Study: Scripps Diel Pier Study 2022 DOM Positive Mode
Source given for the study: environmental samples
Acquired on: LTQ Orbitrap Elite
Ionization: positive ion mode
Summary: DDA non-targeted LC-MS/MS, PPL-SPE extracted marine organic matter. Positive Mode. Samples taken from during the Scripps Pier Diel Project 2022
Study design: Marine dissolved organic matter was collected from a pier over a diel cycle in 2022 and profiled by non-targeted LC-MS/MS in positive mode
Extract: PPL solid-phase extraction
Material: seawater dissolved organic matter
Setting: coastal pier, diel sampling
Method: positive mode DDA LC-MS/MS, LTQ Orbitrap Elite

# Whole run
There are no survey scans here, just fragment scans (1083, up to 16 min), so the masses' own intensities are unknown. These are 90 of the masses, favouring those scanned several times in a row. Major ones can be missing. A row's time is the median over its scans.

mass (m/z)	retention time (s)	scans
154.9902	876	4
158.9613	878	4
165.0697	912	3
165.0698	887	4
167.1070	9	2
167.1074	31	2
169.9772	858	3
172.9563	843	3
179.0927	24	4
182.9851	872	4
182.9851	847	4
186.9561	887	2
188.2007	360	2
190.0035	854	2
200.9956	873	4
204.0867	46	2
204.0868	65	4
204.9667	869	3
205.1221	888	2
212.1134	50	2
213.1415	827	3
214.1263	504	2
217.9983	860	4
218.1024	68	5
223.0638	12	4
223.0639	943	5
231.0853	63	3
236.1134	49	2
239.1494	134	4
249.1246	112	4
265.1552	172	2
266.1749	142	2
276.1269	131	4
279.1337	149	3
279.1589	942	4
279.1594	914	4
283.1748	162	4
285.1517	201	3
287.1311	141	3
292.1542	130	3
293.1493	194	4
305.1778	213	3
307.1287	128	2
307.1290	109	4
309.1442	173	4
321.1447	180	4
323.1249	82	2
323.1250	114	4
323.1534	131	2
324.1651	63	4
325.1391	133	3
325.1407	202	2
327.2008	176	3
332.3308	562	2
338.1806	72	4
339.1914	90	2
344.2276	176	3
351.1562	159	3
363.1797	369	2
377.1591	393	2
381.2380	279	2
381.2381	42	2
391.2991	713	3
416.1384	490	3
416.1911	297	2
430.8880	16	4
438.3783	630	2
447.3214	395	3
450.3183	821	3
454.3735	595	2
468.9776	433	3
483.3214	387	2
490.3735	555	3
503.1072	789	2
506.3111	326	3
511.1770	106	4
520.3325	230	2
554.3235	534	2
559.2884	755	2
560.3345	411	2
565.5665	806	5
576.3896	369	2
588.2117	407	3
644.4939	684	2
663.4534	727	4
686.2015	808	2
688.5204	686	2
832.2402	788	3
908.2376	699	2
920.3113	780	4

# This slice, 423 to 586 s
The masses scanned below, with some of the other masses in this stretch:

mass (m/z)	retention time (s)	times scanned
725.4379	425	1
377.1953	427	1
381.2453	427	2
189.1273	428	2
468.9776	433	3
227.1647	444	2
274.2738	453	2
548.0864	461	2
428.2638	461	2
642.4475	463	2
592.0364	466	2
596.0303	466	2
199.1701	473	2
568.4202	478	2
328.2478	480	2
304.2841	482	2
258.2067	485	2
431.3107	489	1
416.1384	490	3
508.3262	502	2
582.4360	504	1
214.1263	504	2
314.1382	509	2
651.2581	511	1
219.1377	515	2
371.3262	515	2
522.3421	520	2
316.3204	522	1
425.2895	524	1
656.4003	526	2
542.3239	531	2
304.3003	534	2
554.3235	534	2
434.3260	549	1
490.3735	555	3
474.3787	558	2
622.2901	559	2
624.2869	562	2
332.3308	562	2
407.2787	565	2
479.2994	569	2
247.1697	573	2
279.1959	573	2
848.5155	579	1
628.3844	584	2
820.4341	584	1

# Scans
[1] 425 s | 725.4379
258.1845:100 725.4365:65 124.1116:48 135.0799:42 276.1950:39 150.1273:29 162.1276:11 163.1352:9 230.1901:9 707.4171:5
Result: By mass alone: 162.1276 C11H16N+, 150.1273 C10H16N+, 135.0799 C9H11O+, 124.1116 C8H14N+. Formula: undetermined. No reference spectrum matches.

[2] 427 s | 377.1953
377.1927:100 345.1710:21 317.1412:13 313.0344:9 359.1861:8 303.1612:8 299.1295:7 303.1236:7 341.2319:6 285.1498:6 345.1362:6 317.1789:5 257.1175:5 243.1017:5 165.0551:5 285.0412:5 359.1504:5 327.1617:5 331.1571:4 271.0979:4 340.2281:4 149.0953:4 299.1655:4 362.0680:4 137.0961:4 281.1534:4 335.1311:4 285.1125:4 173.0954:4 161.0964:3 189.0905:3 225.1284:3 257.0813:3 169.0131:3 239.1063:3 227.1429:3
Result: Assigned product ions: 281.1534 C19H21O2+, 243.1017 C15H15O3+, 173.0954 C12H13O+, 161.0964 C11H13O+, 149.0953 C10H13O+, 137.0961 C9H13O+. Tentative composition C21H29O6+.

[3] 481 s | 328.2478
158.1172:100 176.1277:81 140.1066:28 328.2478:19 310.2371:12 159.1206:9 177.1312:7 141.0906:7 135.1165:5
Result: The precursor loses H2O (water) to 310.2371. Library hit: CC(C)CC1NC(=O)CCCCCCCC(C)OC(=O)CC1O; C18H33NO4; [M+H]+.

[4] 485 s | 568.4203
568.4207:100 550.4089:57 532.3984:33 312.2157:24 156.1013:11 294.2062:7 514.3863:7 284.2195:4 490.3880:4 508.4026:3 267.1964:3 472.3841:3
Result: Fragment formulas: 550.4089 C32H56NO6+, 532.3984 C32H54NO5+, 312.2157 C17H30NO4+, 156.1013 C8H14NO2+. Tentative composition C32H58NO7+. Confidence 0.75.

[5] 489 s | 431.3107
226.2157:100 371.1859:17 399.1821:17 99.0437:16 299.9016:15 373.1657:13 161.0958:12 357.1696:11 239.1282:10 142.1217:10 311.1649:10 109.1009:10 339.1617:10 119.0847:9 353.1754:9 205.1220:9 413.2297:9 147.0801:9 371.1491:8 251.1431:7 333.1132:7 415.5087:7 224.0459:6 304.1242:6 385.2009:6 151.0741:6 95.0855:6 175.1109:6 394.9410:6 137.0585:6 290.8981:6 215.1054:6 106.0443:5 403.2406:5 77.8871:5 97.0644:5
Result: Ion C22H43N2O6+, likely [M+H]+ of C22H42N2O6; structure open. This scan alone may not settle the call. Confidence 0.72.
Candidates for C22H42N2O6 [M+H]+, with the chance of each:
  0.36 CCCCCCCCCCCC(=O)NCCN(CCOCCC(=O)O)CCC(=O)O
  0.64 none of these

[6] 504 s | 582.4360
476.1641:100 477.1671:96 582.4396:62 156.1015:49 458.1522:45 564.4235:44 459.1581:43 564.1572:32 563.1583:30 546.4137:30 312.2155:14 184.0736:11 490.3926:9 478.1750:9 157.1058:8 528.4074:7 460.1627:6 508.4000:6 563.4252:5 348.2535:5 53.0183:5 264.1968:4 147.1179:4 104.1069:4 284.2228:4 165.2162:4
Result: Losses from the precursor: H2O to 564.4235, 2 H2O to 546.4137. By mass alone: 156.1015 C8H14NO2+. Formula: undetermined. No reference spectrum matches.

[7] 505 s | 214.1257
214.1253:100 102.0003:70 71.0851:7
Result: Fragment formulas: 102.0003 C3H4NOS+, 71.0851 C5H11+. Octhilinone, CCCCCCCCn1sccc1=O; C11H19NOS, [M+H]+. No standard was run. Confidence 0.97.
Candidates for C11H19NOS [M+H]+, with the chance of each:
  0.97 Octhilinone, CCCCCCCCn1sccc1=O
  0.03 none of these

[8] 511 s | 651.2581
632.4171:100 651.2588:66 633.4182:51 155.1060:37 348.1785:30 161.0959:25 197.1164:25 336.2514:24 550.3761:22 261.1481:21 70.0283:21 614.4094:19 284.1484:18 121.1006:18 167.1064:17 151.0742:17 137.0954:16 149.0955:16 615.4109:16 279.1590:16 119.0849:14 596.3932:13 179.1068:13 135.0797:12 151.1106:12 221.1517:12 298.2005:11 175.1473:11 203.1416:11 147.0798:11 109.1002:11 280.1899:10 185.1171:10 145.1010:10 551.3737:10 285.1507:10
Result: By mass alone: 167.1064 C10H15O2+, 155.1060 C9H15O2+, 137.0954 C9H13O+, 121.1006 C9H13+, 70.0283 C3H4NO+. Formula: undetermined. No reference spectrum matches.

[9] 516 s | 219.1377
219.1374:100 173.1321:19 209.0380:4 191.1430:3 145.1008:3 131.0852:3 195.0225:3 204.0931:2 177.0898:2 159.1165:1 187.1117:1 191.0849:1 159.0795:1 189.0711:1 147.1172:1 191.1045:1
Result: Assigned product ions: 191.1430 C13H19O+, 173.1321 C13H17+, 145.1008 C11H13+. The ion is C14H19O2+. Confidence 1.00.

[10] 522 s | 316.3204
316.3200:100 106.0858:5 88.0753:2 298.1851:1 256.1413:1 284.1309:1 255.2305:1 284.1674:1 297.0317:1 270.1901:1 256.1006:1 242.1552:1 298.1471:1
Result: Peaks explained: 106.0858 C4H12NO2+, 88.0753 C4H10NO+. Tentative composition C19H42NO2+.

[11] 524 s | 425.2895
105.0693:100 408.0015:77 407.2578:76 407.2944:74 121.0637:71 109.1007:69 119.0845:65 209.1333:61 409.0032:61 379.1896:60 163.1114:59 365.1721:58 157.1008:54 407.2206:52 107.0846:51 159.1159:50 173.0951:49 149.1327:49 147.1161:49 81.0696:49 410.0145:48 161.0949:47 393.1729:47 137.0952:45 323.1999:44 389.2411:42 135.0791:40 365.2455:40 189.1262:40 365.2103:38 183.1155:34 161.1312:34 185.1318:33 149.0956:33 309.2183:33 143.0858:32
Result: Peaks explained: 121.0637 C8H9O+, 109.1007 C8H13+, 105.0693 C8H9+. Tentative composition C24H41O6+. Confidence 0.87.
Candidates for C24H40O6 [M+H]+, with the chance of each:
  0.14 CC(CC(O)C(=O)O)C1CC(O)C2C3C(O)CC4CC(O)CCC4(C)C3CCC12C
  0.05 3alpha,5beta,7alpha,23-Tetrahydroxycholan-24-oic Acid, CC(CC(O)C(=O)O)C1CCC2C3C(O)CC4(O)CC(O)CCC4(C)C3CCC12C
  0.05 CC(CC(O)C(=O)O)C1(O)CCC2C3C(O)CC4CC(O)CCC4(C)C3CCC21C
  0.76 none of these

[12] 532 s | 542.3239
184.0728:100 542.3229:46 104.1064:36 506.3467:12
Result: Assigned product ions: 184.0728 C5H15NO4P+, 104.1064 C5H14NO+. [M+H]+ of LPC 20:5, C28H48NO7P (rule-based lipid annotation).

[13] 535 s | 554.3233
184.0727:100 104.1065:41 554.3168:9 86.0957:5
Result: Level 3: LPC 21:6 | C29H48NO7P | [M+H]+.

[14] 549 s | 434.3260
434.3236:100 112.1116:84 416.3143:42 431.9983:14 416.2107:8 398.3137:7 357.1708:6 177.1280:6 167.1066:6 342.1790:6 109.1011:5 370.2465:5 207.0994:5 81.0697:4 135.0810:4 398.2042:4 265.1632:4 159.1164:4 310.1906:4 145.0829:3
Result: Losses from the precursor: H2O to 416.3143. The ion is C26H44NO4+. This scan alone may not settle the call. Confidence 0.98.

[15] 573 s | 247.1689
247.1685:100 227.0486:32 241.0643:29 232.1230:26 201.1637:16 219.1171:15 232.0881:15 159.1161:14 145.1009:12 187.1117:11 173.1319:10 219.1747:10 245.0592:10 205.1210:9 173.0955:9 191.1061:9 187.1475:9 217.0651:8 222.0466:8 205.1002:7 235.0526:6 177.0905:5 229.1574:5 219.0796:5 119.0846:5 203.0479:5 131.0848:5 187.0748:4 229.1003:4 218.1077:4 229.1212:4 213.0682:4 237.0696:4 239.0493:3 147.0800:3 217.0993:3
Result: Losses from the precursor: C3H6 to 205.1210, CH2O2 to 201.1637, C4H8 to 191.1061, C2H4O2 to 187.1475. Fragment formulas: 205.1210 C13H17O2+, 201.1637 C15H21+, 187.1117 C13H15O+, 173.1319 C13H17+, 159.1161 C12H15+, 145.1009 C11H13+. The ion is C16H23O2+.

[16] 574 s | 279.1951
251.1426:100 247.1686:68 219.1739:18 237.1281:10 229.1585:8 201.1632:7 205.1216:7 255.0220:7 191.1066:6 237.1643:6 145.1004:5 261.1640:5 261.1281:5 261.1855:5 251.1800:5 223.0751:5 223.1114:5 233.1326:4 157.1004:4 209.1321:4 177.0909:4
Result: Losses from the precursor: CH4O to 247.1686, C2H4O2 to 219.1739. The ion is C17H27O3+. This scan alone may not settle the call.

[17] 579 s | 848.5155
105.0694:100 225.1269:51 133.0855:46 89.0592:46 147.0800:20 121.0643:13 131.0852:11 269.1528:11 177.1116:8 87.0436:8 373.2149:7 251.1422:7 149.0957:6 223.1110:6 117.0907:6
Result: Assigned product ions: 269.1528 C18H21O2+, 225.1269 C16H17O+, 147.0800 C10H11O+, 131.0852 C10H11+, 121.0643 C8H9O+, 105.0694 C8H9+. Ion C46H74NO13+, likely [M+NH4]+ of C46H70O13; structure open. Confidence 0.71.
Candidates for C46H70O13 [M+NH4]+, with the chance of each:
  0.11 CC(OCCOCCOCCOCCOCCOCCOCCOCCOCCOCCOCCOCCOc1ccc(C(C)c2ccccc2)cc1)c1ccccc1 (in silico)
  0.89 none of these

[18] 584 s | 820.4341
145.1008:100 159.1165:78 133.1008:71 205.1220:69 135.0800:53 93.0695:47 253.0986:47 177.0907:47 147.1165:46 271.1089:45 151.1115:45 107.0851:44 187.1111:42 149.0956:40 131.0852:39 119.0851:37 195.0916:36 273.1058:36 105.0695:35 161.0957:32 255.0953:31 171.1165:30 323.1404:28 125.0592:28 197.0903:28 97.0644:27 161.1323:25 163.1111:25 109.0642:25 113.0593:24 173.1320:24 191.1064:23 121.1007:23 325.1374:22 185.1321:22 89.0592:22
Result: By mass alone: 159.1165 C12H15+, 145.1008 C11H13+, 135.0800 C9H11O+, 133.1008 C10H13+, 93.0695 C7H9+. Formula: undetermined. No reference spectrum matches.

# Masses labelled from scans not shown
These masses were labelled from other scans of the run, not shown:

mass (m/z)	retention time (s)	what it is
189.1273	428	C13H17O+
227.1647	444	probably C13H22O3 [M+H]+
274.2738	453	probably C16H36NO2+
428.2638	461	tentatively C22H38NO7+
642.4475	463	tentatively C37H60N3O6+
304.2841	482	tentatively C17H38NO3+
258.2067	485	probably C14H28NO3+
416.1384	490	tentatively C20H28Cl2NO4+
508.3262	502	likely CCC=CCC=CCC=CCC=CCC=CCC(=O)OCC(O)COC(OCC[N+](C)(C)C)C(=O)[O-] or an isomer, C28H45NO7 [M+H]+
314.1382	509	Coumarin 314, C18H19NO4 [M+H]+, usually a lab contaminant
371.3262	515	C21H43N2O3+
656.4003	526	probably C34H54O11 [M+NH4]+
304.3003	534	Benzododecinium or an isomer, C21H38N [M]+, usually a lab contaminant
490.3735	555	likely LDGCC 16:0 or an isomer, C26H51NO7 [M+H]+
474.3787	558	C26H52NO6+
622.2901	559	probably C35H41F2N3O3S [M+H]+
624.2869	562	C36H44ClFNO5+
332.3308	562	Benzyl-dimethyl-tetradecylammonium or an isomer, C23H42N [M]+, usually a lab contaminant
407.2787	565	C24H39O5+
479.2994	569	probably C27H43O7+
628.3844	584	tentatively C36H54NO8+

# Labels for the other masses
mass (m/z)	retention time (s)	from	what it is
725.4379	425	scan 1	no label
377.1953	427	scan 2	tentatively C21H29O6+
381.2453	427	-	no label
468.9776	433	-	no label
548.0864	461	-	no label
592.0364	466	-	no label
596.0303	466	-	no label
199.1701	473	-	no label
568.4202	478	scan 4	tentatively C32H58NO7+
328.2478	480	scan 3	putatively CC(C)CC1NC(=O)CCCCCCCC(C)OC(=O)CC1O, C18H33NO4 [M+H]+
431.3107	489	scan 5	probably C22H42N2O6 [M+H]+
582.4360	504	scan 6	no label
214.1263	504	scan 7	Octhilinone, C11H19NOS [M+H]+, usually a lab contaminant
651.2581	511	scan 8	no label
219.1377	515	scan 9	C14H19O2+
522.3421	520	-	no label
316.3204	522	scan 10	tentatively C19H42NO2+
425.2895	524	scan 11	tentatively C24H41O6+
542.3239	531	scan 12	LPC 20:5, C28H48NO7P [M+H]+
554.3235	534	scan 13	LPC 21:6, C29H48NO7P [M+H]+
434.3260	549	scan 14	probably C26H44NO4+
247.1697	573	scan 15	probably C16H23O2+
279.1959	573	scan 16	probably C17H27O3+
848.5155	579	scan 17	probably C46H70O13 [M+NH4]+
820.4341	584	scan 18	no label